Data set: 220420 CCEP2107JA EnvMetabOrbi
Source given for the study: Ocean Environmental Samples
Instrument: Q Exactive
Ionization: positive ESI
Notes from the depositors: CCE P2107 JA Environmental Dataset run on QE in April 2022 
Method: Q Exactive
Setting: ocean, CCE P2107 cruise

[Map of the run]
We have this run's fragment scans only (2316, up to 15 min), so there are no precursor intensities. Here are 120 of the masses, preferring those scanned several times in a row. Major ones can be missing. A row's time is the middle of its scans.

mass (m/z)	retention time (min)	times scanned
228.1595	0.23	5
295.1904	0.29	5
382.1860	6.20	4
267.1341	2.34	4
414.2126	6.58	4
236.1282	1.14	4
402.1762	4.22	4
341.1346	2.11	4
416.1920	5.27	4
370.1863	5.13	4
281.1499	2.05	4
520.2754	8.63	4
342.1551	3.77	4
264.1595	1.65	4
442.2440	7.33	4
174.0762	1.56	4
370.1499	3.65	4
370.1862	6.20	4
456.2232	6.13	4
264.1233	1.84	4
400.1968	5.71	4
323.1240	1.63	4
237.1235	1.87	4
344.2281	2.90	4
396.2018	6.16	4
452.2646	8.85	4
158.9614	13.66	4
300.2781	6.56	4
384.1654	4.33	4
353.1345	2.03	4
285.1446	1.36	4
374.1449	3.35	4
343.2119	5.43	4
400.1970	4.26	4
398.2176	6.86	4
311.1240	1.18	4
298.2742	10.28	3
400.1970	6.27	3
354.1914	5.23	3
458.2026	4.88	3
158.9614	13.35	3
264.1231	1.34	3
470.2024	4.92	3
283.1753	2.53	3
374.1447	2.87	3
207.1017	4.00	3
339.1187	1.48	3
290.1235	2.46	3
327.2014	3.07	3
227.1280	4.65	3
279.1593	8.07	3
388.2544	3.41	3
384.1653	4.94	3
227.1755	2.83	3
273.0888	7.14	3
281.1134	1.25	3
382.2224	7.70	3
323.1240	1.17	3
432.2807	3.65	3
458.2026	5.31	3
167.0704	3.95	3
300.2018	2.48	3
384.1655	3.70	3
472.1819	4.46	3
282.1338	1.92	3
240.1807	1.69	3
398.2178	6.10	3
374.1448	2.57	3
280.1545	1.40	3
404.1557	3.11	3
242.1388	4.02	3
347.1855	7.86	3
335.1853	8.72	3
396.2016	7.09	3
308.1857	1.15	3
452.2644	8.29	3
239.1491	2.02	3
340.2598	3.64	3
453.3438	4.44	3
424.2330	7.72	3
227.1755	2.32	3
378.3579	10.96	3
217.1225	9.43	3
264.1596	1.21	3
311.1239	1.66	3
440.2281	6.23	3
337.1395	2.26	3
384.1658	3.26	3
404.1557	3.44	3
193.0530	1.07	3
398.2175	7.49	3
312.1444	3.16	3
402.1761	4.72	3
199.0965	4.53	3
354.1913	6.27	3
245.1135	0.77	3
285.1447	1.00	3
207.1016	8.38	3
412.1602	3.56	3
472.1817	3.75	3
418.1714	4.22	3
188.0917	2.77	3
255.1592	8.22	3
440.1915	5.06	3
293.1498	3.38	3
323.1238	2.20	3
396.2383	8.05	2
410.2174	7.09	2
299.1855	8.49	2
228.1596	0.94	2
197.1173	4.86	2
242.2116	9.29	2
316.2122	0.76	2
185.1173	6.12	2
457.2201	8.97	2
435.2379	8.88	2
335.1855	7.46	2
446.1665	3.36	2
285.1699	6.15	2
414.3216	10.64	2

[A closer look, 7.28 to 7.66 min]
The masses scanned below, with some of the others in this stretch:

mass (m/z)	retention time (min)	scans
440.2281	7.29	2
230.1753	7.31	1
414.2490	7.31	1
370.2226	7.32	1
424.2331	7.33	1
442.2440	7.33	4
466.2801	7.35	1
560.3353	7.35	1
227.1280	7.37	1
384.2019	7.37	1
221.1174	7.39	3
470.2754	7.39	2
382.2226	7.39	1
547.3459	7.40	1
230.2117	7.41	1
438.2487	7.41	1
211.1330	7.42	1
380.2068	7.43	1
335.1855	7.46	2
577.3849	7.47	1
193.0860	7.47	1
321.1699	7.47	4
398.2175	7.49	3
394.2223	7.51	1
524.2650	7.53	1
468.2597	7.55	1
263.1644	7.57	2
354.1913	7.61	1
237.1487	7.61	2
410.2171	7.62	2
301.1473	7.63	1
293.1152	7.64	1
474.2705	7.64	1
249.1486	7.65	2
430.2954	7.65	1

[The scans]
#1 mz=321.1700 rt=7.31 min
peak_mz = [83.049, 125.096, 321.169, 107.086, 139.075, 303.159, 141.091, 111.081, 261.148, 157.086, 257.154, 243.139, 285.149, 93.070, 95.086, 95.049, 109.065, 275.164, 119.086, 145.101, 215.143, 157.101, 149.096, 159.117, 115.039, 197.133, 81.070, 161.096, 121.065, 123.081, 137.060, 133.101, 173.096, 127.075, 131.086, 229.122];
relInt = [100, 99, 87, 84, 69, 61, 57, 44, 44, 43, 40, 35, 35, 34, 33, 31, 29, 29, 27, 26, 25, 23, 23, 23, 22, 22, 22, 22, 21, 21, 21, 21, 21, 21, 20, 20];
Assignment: Composition C18H25O5+; not identified further.
Annotated peaks: m/z 81.070 C6H9+; m/z 83.049 C5H7O+; m/z 93.070 C7H9+; m/z 95.049 C6H7O+; m/z 95.086 C7H11+; m/z 107.086 C8H11+; m/z 109.065 C7H9O+; m/z 111.081 C7H11O+; m/z 115.039 C5H7O3+; m/z 119.086 C9H11+; m/z 121.065 C8H9O+; m/z 123.081 C8H11O+; m/z 125.096 C8H13O+; m/z 127.075 C7H11O2+; m/z 131.086 C10H11+; m/z 133.101 C10H13+; m/z 137.060 C8H9O2+; m/z 139.075 C8H11O2+; m/z 141.091 C8H13O2+; m/z 145.101 C11H13+; m/z 149.096 C10H13O+; m/z 157.086 C8H13O3+; m/z 157.101 C12H13+; m/z 159.117 C12H15+; m/z 161.096 C11H13O+; m/z 173.096 C12H13O+; m/z 197.133 C15H17+; m/z 215.143 C15H19O+; m/z 229.122 C15H17O2+ (loss of C3H8O3); m/z 243.139 C16H19O2+ (loss of C2H6O3); m/z 257.154 C17H21O2+ (loss of CH2O2 + H2O); m/z 261.148 C16H21O3+ (loss of C2H4O2); m/z 275.164 C17H23O3+ (loss of CH2O2); m/z 285.149 C18H21O3+ (loss of 2 H2O); m/z 303.159 C18H23O4+ (loss of H2O); m/z 321.169 C18H25O5+ precursor

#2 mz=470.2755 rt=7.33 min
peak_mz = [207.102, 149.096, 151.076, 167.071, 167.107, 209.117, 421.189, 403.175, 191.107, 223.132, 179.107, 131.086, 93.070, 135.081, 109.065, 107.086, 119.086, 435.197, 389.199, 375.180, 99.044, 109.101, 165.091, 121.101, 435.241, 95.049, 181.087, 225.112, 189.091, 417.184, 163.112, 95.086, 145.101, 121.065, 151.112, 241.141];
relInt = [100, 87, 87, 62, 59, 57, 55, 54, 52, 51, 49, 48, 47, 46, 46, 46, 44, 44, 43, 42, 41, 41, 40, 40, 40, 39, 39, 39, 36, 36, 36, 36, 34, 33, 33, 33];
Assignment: C24H40NO8+; most likely C24H36O8 as [M+NH4]+. No structure assigned.
Annotated peaks: m/z 93.070 C7H9+; m/z 95.049 C6H7O+; m/z 95.086 C7H11+; m/z 99.044 C5H7O2+; m/z 107.086 C8H11+; m/z 109.065 C7H9O+; m/z 109.101 C8H13+; m/z 119.086 C9H11+; m/z 121.065 C8H9O+; m/z 121.101 C9H13+; m/z 131.086 C10H11+; m/z 135.081 C9H11O+; m/z 145.101 C11H13+; m/z 149.096 C10H13O+; m/z 151.076 C9H11O2+; m/z 151.112 C10H15O+; m/z 163.112 C11H15O+; m/z 165.091 C10H13O2+; m/z 167.071 C9H11O3+; m/z 167.107 C10H15O2+; m/z 179.107 C11H15O2+; m/z 181.087 C10H13O3+; m/z 189.091 C12H13O2+; m/z 191.107 C12H15O2+; m/z 207.102 C12H15O3+; m/z 209.117 C12H17O3+; m/z 225.112 C12H17O4+; m/z 375.180 C21H27O6+

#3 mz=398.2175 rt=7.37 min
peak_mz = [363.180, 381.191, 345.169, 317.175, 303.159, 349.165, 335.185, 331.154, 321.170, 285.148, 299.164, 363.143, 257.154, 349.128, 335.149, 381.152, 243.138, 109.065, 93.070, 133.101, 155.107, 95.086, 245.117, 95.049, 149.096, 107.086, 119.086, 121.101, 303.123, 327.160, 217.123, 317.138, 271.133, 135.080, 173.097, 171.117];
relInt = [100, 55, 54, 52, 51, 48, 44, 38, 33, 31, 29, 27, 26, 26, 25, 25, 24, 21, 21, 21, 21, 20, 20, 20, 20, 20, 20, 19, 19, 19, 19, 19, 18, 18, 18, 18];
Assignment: C20H32NO7+; most likely C20H28O7 as [M+NH4]+. No structure assigned.
Annotated peaks: m/z 93.070 C7H9+; m/z 95.049 C6H7O+; m/z 95.086 C7H11+; m/z 107.086 C8H11+; m/z 109.065 C7H9O+; m/z 119.086 C9H11+; m/z 121.101 C9H13+; m/z 133.101 C10H13+; m/z 135.080 C9H11O+; m/z 149.096 C10H13O+; m/z 155.107 C9H15O2+; m/z 171.117 C13H15+; m/z 173.097 C12H13O+; m/z 217.123 C14H17O2+; m/z 257.154 C17H21O2+; m/z 271.133 C17H19O3+; m/z 285.148 C18H21O3+; m/z 299.164 C19H23O3+; m/z 303.123 C17H19O5+; m/z 303.159 C18H23O4+; m/z 317.138 C18H21O5+; m/z 317.175 C19H25O4+; m/z 321.170 C18H25O5+ (loss of C2H7NO2); m/z 327.160 C20H23O4+; m/z 331.154 C19H23O5+; m/z 335.149 C18H23O6+; m/z 335.185 C19H27O5+ (loss of CH5NO2); m/z 345.169 C20H25O5+ (loss of 2 H2O + NH3); m/z 349.165 C19H25O6+; m/z 363.180 C20H27O6+ (loss of H2O + NH3); m/z 381.191 C20H29O7+ (loss of NH3)

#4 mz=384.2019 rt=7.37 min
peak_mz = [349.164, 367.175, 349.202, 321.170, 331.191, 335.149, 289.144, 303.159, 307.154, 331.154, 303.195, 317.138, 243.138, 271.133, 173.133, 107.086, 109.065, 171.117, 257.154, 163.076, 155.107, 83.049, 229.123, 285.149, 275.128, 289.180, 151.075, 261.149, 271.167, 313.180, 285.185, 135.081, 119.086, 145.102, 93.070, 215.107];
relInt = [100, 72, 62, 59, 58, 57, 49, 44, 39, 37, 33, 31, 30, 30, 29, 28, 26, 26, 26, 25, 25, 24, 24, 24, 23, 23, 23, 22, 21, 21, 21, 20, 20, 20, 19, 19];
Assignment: C19H30NO7+; most likely C19H26O7 as [M+NH4]+. No structure assigned.
Annotated peaks: m/z 83.049 C5H7O+; m/z 93.070 C7H9+; m/z 107.086 C8H11+; m/z 109.065 C7H9O+; m/z 119.086 C9H11+; m/z 135.081 C9H11O+; m/z 145.102 C11H13+; m/z 151.075 C9H11O2+; m/z 155.107 C9H15O2+; m/z 163.076 C10H11O2+; m/z 171.117 C13H15+; m/z 173.133 C13H17+; m/z 243.138 C16H19O2+; m/z 257.154 C17H21O2+; m/z 261.149 C16H21O3+; m/z 271.133 C17H19O3+; m/z 275.128 C16H19O4+; m/z 285.149 C18H21O3+; m/z 289.144 C17H21O4+; m/z 289.180 C18H25O3+ (loss of CH5NO4); m/z 303.159 C18H23O4+; m/z 307.154 C17H23O5+ (loss of C2H7NO2); m/z 317.138 C18H21O5+; m/z 321.170 C18H25O5+ (loss of CH5NO2); m/z 331.154 C19H23O5+ (loss of 2 H2O + NH3); m/z 335.149 C18H23O6+; m/z 349.164 C19H25O6+ (loss of H2O + NH3); m/z 367.175 C19H27O7+ (loss of NH3)

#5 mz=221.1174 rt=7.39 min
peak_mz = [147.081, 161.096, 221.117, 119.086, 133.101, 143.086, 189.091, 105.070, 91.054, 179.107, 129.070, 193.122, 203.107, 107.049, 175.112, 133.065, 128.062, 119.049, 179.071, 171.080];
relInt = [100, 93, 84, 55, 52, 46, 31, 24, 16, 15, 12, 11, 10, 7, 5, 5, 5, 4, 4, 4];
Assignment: Composition C13H17O3+; not identified further.
Annotated peaks: m/z 91.054 C7H7+; m/z 105.070 C8H9+; m/z 107.049 C7H7O+; m/z 119.049 C8H7O+; m/z 119.086 C9H11+; m/z 129.070 C10H9+ (loss of C3H8O3); m/z 133.065 C9H9O+ (loss of C4H8O2); m/z 133.101 C10H13+ (loss of C3H4O3); m/z 143.086 C11H11+ (loss of C2H6O3); m/z 147.081 C10H11O+ (loss of C3H6O2); m/z 161.096 C11H13O+ (loss of C2H4O2); m/z 171.080 C12H11O+; m/z 175.112 C12H15O+ (loss of CH2O2); m/z 179.071 C10H11O3+ (loss of C3H6); m/z 179.107 C11H15O2+ (loss of C2H2O); m/z 189.091 C12H13O2+ (loss of CH4O); m/z 193.122 C12H17O2+ (loss of CO); m/z 203.107 C13H15O2+ (loss of H2O); m/z 221.117 C13H17O3+ precursor

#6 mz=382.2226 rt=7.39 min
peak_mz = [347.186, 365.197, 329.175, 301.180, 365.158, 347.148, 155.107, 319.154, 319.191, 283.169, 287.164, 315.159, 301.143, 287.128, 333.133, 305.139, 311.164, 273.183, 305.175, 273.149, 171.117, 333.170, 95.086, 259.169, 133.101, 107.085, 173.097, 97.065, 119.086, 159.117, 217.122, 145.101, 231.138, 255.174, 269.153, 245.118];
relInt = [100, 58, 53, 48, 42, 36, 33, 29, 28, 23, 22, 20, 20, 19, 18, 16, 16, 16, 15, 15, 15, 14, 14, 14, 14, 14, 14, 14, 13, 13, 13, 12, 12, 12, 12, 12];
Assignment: C20H32NO6+; most likely C20H28O6 as [M+NH4]+. No structure assigned.
Annotated peaks: m/z 95.086 C7H11+; m/z 97.065 C6H9O+; m/z 107.085 C8H11+; m/z 119.086 C9H11+; m/z 133.101 C10H13+; m/z 145.101 C11H13+; m/z 155.107 C9H15O2+; m/z 159.117 C12H15+; m/z 171.117 C13H15+; m/z 173.097 C12H13O+; m/z 217.122 C14H17O2+; m/z 231.138 C15H19O2+; m/z 255.174 C18H23O+; m/z 259.169 C17H23O2+; m/z 269.153 C18H21O2+; m/z 273.149 C17H21O3+; m/z 283.169 C19H23O2+; m/z 287.128 C17H19O4+; m/z 287.164 C18H23O3+; m/z 301.143 C18H21O4+; m/z 301.180 C19H25O3+; m/z 305.139 C17H21O5+; m/z 305.175 C18H25O4+ (loss of C2H7NO2); m/z 311.164 C20H23O3+; m/z 315.159 C19H23O4+; m/z 319.154 C18H23O5+; m/z 319.191 C19H27O4+ (loss of CH5NO2); m/z 329.175 C20H25O4+ (loss of 2 H2O + NH3); m/z 333.170 C19H25O5+; m/z 347.186 C20H27O5+ (loss of H2O + NH3); m/z 365.197 C20H29O6+ (loss of NH3)

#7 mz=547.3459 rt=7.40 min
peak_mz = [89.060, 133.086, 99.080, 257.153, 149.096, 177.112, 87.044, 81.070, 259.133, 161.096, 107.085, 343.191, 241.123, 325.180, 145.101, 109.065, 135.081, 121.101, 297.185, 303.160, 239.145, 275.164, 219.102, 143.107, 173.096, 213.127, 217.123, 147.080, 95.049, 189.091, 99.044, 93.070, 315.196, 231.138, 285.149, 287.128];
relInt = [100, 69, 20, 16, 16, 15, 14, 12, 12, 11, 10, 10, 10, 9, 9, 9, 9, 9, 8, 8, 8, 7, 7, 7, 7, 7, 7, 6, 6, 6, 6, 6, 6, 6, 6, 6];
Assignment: Small ions: 161.096 C11H13O+, 149.096 C10H13O+, 147.080 C10H11O+, 145.101 C11H13+, 143.107 C8H15O2+, 135.081 C9H11O+, 133.086 C6H13O3+, 121.101 C9H13+, 109.065 C7H9O+, 107.085 C8H11+, 99.080 C6H11O+, 99.044 C5H7O2+, 95.049 C6H7O+, 93.070 C7H9+, 89.060 C4H9O2+, 87.044 C4H7O2+, 81.070 C6H9+. No formula scored well. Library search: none.

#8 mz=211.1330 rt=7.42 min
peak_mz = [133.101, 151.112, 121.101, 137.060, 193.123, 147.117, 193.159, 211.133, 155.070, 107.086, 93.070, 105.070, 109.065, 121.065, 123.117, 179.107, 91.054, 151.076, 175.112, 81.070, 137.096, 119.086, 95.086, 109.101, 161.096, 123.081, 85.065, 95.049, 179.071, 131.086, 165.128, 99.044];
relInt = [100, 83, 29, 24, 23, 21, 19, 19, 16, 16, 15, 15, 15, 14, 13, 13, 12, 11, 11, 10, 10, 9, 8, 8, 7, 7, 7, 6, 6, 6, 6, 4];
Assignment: [M+H]+ of Jasmonic acid (C12H18O3); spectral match. CCC=CCC1C(=O)CCC1CC(=O)O.
Annotated peaks: m/z 81.070 C6H9+; m/z 85.065 C5H9O+; m/z 91.054 C7H7+; m/z 93.070 C7H9+; m/z 95.049 C6H7O+; m/z 95.086 C7H11+; m/z 105.070 C8H9+; m/z 107.086 C8H11+; m/z 109.065 C7H9O+; m/z 109.101 C8H13+; m/z 119.086 C9H11+ (loss of C3H8O3); m/z 121.101 C9H13+ (loss of C3H6O3); m/z 123.081 C8H11O+ (loss of C4H8O2); m/z 123.117 C9H15+ (loss of C3H4O3); m/z 131.086 C10H11+; m/z 133.101 C10H13+ (loss of C2H6O3); m/z 137.060 C8H9O2+ (loss of C4H10O); m/z 147.117 C11H15+ (loss of CH2O2 + H2O); m/z 151.076 C9H11O2+ (loss of C3H8O); m/z 151.112 C10H15O+ (*C1CCC(=O)C1CC=CCC); m/z 155.070 C8H11O3+ (*CC1C(=O)CCC1CC(=O)O); m/z 165.128 C11H17O+ (loss of CH2O2); m/z 175.112 C12H15O+ (loss of 2 H2O); m/z 193.123 C12H17O2+ (loss of H2O); m/z 211.133 C12H19O3+ precursor

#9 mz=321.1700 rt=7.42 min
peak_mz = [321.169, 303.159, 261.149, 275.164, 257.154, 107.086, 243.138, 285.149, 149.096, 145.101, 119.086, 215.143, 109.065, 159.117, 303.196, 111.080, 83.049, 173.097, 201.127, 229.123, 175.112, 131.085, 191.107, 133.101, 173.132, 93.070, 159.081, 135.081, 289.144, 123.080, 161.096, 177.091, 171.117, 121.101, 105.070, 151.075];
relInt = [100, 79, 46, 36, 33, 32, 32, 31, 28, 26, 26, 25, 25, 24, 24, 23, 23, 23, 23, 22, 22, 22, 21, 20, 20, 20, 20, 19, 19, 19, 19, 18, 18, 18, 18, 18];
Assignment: Composition C18H25O5+; not identified further.
Annotated peaks: m/z 83.049 C5H7O+; m/z 93.070 C7H9+; m/z 105.070 C8H9+; m/z 107.086 C8H11+; m/z 109.065 C7H9O+; m/z 111.080 C7H11O+; m/z 119.086 C9H11+; m/z 121.101 C9H13+; m/z 123.080 C8H11O+; m/z 131.085 C10H11+; m/z 133.101 C10H13+; m/z 135.081 C9H11O+; m/z 145.101 C11H13+; m/z 149.096 C10H13O+; m/z 151.075 C9H11O2+; m/z 159.081 C11H11O+; m/z 159.117 C12H15+; m/z 161.096 C11H13O+; m/z 171.117 C13H15+; m/z 173.097 C12H13O+; m/z 173.132 C13H17+; m/z 175.112 C12H15O+; m/z 177.091 C11H13O2+; m/z 191.107 C12H15O2+; m/z 201.127 C14H17O+; m/z 215.143 C15H19O+; m/z 229.123 C15H17O2+ (loss of C3H8O3); m/z 243.138 C16H19O2+ (loss of C2H6O3); m/z 257.154 C17H21O2+ (loss of CH2O2 + H2O); m/z 261.149 C16H21O3+ (loss of C2H4O2); m/z 275.164 C17H23O3+ (loss of CH2O2); m/z 285.149 C18H21O3+ (loss of 2 H2O); m/z 289.144 C17H21O4+ (loss of CH4O); m/z 303.159 C18H23O4+ (loss of H2O); m/z 321.169 C18H25O5+ precursor

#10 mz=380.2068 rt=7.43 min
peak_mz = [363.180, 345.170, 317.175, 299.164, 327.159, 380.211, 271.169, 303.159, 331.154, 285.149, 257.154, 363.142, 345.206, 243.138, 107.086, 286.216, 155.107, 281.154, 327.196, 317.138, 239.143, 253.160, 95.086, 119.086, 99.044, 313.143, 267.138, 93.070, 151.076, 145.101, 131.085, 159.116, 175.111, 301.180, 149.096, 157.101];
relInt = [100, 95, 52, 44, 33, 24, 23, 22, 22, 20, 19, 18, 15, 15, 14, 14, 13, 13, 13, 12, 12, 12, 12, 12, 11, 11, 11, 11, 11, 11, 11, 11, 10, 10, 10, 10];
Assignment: C20H30NO6+; most likely C20H26O6 as [M+NH4]+. No structure assigned.
Annotated peaks: m/z 93.070 C7H9+; m/z 95.086 C7H11+; m/z 99.044 C5H7O2+; m/z 107.086 C8H11+; m/z 119.086 C9H11+; m/z 131.085 C10H11+; m/z 145.101 C11H13+; m/z 149.096 C10H13O+; m/z 151.076 C9H11O2+; m/z 155.107 C9H15O2+; m/z 157.101 C12H13+; m/z 159.116 C12H15+; m/z 175.111 C12H15O+; m/z 239.143 C17H19O+; m/z 243.138 C16H19O2+; m/z 257.154 C17H21O2+; m/z 267.138 C18H19O2+; m/z 271.169 C18H23O2+; m/z 281.154 C19H21O2+; m/z 285.149 C18H21O3+; m/z 299.164 C19H23O3+; m/z 301.180 C19H25O3+ (loss of CH5NO3); m/z 303.159 C18H23O4+ (loss of C2H7NO2); m/z 313.143 C19H21O4+; m/z 317.138 C18H21O5+; m/z 317.175 C19H25O4+ (loss of CH5NO2); m/z 327.159 C20H23O4+ (loss of 2 H2O + NH3); m/z 331.154 C19H23O5+; m/z 345.170 C20H25O5+ (loss of H2O + NH3); m/z 363.180 C20H27O6+ (loss of NH3); m/z 380.211 C20H30NO6+ precursor

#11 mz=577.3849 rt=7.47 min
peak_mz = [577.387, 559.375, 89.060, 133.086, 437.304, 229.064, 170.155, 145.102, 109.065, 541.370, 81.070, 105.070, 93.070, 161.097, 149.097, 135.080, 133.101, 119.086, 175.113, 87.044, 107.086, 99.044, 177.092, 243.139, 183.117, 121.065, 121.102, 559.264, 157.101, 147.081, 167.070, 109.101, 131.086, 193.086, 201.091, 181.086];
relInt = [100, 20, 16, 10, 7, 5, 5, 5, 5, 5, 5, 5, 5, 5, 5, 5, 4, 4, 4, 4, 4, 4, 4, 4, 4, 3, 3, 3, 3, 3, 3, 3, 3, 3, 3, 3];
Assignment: Tentative composition C32H53N2O7+.
Annotated peaks: m/z 81.070 C6H9+; m/z 87.044 C4H7O2+; m/z 93.070 C7H9+; m/z 99.044 C5H7O2+; m/z 105.070 C8H9+; m/z 107.086 C8H11+; m/z 109.065 C7H9O+; m/z 109.101 C8H13+; m/z 119.086 C9H11+; m/z 121.065 C8H9O+; m/z 121.102 C9H13+; m/z 131.086 C10H11+; m/z 133.101 C10H13+; m/z 135.080 C9H11O+; m/z 145.102 C11H13+; m/z 147.081 C10H11O+; m/z 149.097 C10H13O+; m/z 157.101 C12H13+; m/z 161.097 C11H13O+; m/z 167.070 C9H11O3+; m/z 170.155 C10H20NO+; m/z 175.113 C12H15O+; m/z 177.092 C11H13O2+; m/z 181.086 C10H13O3+; m/z 183.117 C14H15+; m/z 193.086 C11H13O3+; m/z 201.091 C13H13O2+; m/z 229.064 C17H9O+; m/z 243.139 C16H19O2+; m/z 559.375 C32H51N2O6+ (loss of H2O); m/z 577.387 C32H53N2O7+ precursor

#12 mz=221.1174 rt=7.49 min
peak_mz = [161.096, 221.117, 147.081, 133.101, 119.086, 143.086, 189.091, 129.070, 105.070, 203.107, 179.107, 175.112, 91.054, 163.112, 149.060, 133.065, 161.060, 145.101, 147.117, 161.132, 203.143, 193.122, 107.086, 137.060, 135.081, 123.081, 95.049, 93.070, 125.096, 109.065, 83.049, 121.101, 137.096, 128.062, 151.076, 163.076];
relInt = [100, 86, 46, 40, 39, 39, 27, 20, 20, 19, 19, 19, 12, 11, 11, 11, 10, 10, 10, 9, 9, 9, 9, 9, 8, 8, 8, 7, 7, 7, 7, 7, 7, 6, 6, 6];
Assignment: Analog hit: artemisinin | CC1CCC2C(C)C(=O)OC3OC4(C)CCC1C32OO4 | [M+H-2H2O]+ | delta -26.0157 | -C2H2. Ion formula C13H17O3+. The link is tentative.
Annotated peaks: m/z 91.054 C7H7+; m/z 93.070 C7H9+; m/z 95.049 C6H7O+; m/z 105.070 C8H9+; m/z 107.086 C8H11+; m/z 109.065 C7H9O+; m/z 119.086 C9H11+; m/z 121.101 C9H13+; m/z 123.081 C8H11O+ (loss of C5H6O2); m/z 129.070 C10H9+ (loss of C3H8O3); m/z 133.065 C9H9O+ (loss of C4H8O2); m/z 133.101 C10H13+ (loss of C3H4O3); m/z 135.081 C9H11O+ (loss of C4H6O2); m/z 143.086 C11H11+ (loss of C2H6O3); m/z 145.101 C11H13+ (loss of C2H4O3); m/z 147.081 C10H11O+ (loss of C3H6O2); m/z 147.117 C11H15+ (loss of C2H2O3); m/z 151.076 C9H11O2+ (loss of C4H6O); m/z 161.096 C11H13O+ (loss of C2H4O2); m/z 163.076 C10H11O2+ (loss of C3H6O); m/z 175.112 C12H15O+ (loss of CH2O2); m/z 179.107 C11H15O2+ (loss of C2H2O); m/z 189.091 C12H13O2+ (loss of CH4O); m/z 193.122 C12H17O2+ (loss of CO); m/z 203.107 C13H15O2+ (loss of H2O); m/z 221.117 C13H17O3+ precursor

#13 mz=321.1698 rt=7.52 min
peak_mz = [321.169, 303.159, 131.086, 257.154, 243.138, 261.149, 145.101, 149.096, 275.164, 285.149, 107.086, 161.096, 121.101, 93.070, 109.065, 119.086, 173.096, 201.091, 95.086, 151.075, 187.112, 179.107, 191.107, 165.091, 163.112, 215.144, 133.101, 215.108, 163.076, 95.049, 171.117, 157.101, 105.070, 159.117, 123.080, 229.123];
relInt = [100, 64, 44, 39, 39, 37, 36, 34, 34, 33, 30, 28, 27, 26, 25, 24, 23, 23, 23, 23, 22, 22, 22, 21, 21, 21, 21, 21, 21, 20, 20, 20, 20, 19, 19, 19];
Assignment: Composition C18H25O5+; not identified further.
Annotated peaks: m/z 93.070 C7H9+; m/z 95.049 C6H7O+; m/z 95.086 C7H11+; m/z 105.070 C8H9+; m/z 107.086 C8H11+; m/z 109.065 C7H9O+; m/z 119.086 C9H11+; m/z 121.101 C9H13+; m/z 123.080 C8H11O+; m/z 131.086 C10H11+; m/z 133.101 C10H13+; m/z 145.101 C11H13+; m/z 149.096 C10H13O+; m/z 151.075 C9H11O2+; m/z 157.101 C12H13+; m/z 159.117 C12H15+; m/z 161.096 C11H13O+; m/z 163.076 C10H11O2+; m/z 163.112 C11H15O+; m/z 165.091 C10H13O2+; m/z 171.117 C13H15+; m/z 173.096 C12H13O+; m/z 179.107 C11H15O2+; m/z 187.112 C13H15O+; m/z 191.107 C12H15O2+; m/z 201.091 C13H13O2+; m/z 215.108 C14H15O2+; m/z 215.144 C15H19O+; m/z 229.123 C15H17O2+ (loss of C3H8O3); m/z 243.138 C16H19O2+ (loss of C2H6O3); m/z 257.154 C17H21O2+ (loss of CH2O2 + H2O); m/z 261.149 C16H21O3+ (loss of C2H4O2); m/z 275.164 C17H23O3+ (loss of CH2O2); m/z 285.149 C18H21O3+ (loss of 2 H2O); m/z 303.159 C18H23O4+ (loss of H2O); m/z 321.169 C18H25O5+ precursor

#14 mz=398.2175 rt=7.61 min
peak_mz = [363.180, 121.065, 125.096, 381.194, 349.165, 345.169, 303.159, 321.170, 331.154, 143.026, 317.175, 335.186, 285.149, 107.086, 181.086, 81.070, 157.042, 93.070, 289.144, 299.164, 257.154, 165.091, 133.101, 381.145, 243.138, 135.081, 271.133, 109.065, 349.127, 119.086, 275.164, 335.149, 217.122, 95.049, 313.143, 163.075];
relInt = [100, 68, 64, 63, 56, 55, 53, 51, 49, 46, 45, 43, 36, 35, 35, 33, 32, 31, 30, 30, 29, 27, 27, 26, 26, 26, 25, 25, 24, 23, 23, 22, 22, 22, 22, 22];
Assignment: Composition C20H32NO7+; not identified further.
Annotated peaks: m/z 81.070 C6H9+; m/z 93.070 C7H9+; m/z 95.049 C6H7O+; m/z 107.086 C8H11+; m/z 109.065 C7H9O+; m/z 119.086 C9H11+; m/z 121.065 C8H9O+; m/z 125.096 C8H13O+; m/z 133.101 C10H13+; m/z 135.081 C9H11O+; m/z 163.075 C10H11O2+; m/z 165.091 C10H13O2+; m/z 181.086 C10H13O3+; m/z 217.122 C14H17O2+; m/z 257.154 C17H21O2+; m/z 271.133 C17H19O3+; m/z 275.164 C17H23O3+; m/z 285.149 C18H21O3+; m/z 289.144 C17H21O4+; m/z 299.164 C19H23O3+; m/z 303.159 C18H23O4+; m/z 313.143 C19H21O4+; m/z 317.175 C19H25O4+; m/z 321.170 C18H25O5+ (loss of C2H7NO2); m/z 331.154 C19H23O5+; m/z 335.149 C18H23O6+; m/z 335.186 C19H27O5+ (loss of CH5NO2); m/z 345.169 C20H25O5+ (loss of 2 H2O + NH3); m/z 349.165 C19H25O6+; m/z 363.180 C20H27O6+ (loss of H2O + NH3)

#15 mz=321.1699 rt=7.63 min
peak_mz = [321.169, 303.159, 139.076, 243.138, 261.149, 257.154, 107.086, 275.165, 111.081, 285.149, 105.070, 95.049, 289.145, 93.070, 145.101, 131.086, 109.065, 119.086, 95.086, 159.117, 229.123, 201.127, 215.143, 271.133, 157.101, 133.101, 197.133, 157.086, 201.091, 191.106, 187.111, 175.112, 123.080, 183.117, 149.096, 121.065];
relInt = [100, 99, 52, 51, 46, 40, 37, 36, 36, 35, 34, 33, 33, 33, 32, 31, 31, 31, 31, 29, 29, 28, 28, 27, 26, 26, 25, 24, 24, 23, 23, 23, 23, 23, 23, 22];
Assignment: Composition C18H25O5+; not identified further.
Annotated peaks: m/z 93.070 C7H9+; m/z 95.049 C6H7O+; m/z 95.086 C7H11+; m/z 105.070 C8H9+; m/z 107.086 C8H11+; m/z 109.065 C7H9O+; m/z 111.081 C7H11O+; m/z 119.086 C9H11+; m/z 121.065 C8H9O+; m/z 123.080 C8H11O+; m/z 131.086 C10H11+; m/z 133.101 C10H13+; m/z 139.076 C8H11O2+; m/z 145.101 C11H13+; m/z 149.096 C10H13O+; m/z 157.086 C8H13O3+; m/z 157.101 C12H13+; m/z 159.117 C12H15+; m/z 175.112 C12H15O+; m/z 183.117 C14H15+; m/z 187.111 C13H15O+; m/z 191.106 C12H15O2+; m/z 197.133 C15H17+; m/z 201.091 C13H13O2+; m/z 201.127 C14H17O+; m/z 215.143 C15H19O+; m/z 229.123 C15H17O2+ (loss of C3H8O3); m/z 243.138 C16H19O2+ (loss of C2H6O3); m/z 257.154 C17H21O2+ (loss of CH2O2 + H2O); m/z 261.149 C16H21O3+ (loss of C2H4O2); m/z 271.133 C17H19O3+; m/z 275.165 C17H23O3+ (loss of CH2O2); m/z 285.149 C18H21O3+ (loss of 2 H2O); m/z 289.145 C17H21O4+ (loss of CH4O); m/z 303.159 C18H23O4+ (loss of H2O); m/z 321.169 C18H25O5+ precursor

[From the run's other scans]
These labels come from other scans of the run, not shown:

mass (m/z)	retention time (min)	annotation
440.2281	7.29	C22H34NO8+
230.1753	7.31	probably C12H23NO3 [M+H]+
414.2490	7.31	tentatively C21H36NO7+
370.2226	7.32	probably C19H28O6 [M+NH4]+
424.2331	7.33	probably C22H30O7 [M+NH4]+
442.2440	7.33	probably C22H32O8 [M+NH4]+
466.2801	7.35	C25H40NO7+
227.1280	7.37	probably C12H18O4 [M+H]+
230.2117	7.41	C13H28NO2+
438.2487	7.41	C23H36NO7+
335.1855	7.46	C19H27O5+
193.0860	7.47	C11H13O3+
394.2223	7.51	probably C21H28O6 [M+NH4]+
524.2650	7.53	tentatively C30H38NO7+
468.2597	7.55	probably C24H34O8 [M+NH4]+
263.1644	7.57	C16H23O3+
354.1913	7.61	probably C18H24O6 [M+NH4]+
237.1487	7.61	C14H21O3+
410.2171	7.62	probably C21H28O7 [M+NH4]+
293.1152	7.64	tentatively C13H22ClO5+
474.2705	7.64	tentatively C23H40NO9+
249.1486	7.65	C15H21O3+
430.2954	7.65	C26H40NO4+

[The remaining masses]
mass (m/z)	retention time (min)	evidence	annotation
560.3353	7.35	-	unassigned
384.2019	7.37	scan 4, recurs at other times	probably C19H26O7 [M+NH4]+ (perhaps background, or a peak's tail)
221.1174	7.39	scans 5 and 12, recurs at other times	C13H17O3+ (perhaps background, or a peak's tail)
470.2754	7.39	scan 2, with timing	probably [2M+NH4]+ of the molecule that gives 227.1280 (C12H18O4)
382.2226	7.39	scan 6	probably C20H28O6 [M+NH4]+
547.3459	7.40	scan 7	unassigned
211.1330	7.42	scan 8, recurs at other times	putatively Jasmonic acid, C12H18O3 [M+H]+ (perhaps background, or a peak's tail)
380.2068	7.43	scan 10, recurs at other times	probably C20H26O6 [M+NH4]+ (perhaps background, or a peak's tail)
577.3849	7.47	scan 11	tentatively C32H53N2O7+
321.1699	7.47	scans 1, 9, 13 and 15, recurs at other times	C18H25O5+ (perhaps background, or a peak's tail)
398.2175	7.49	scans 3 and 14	probably C20H28O7 [M+NH4]+
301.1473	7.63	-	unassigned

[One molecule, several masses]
- At 7.37 min, 2 masses probably come from one molecule, C12H18O4: 227.1280 [M+H]+ and 470.2754 [2M+NH4]+.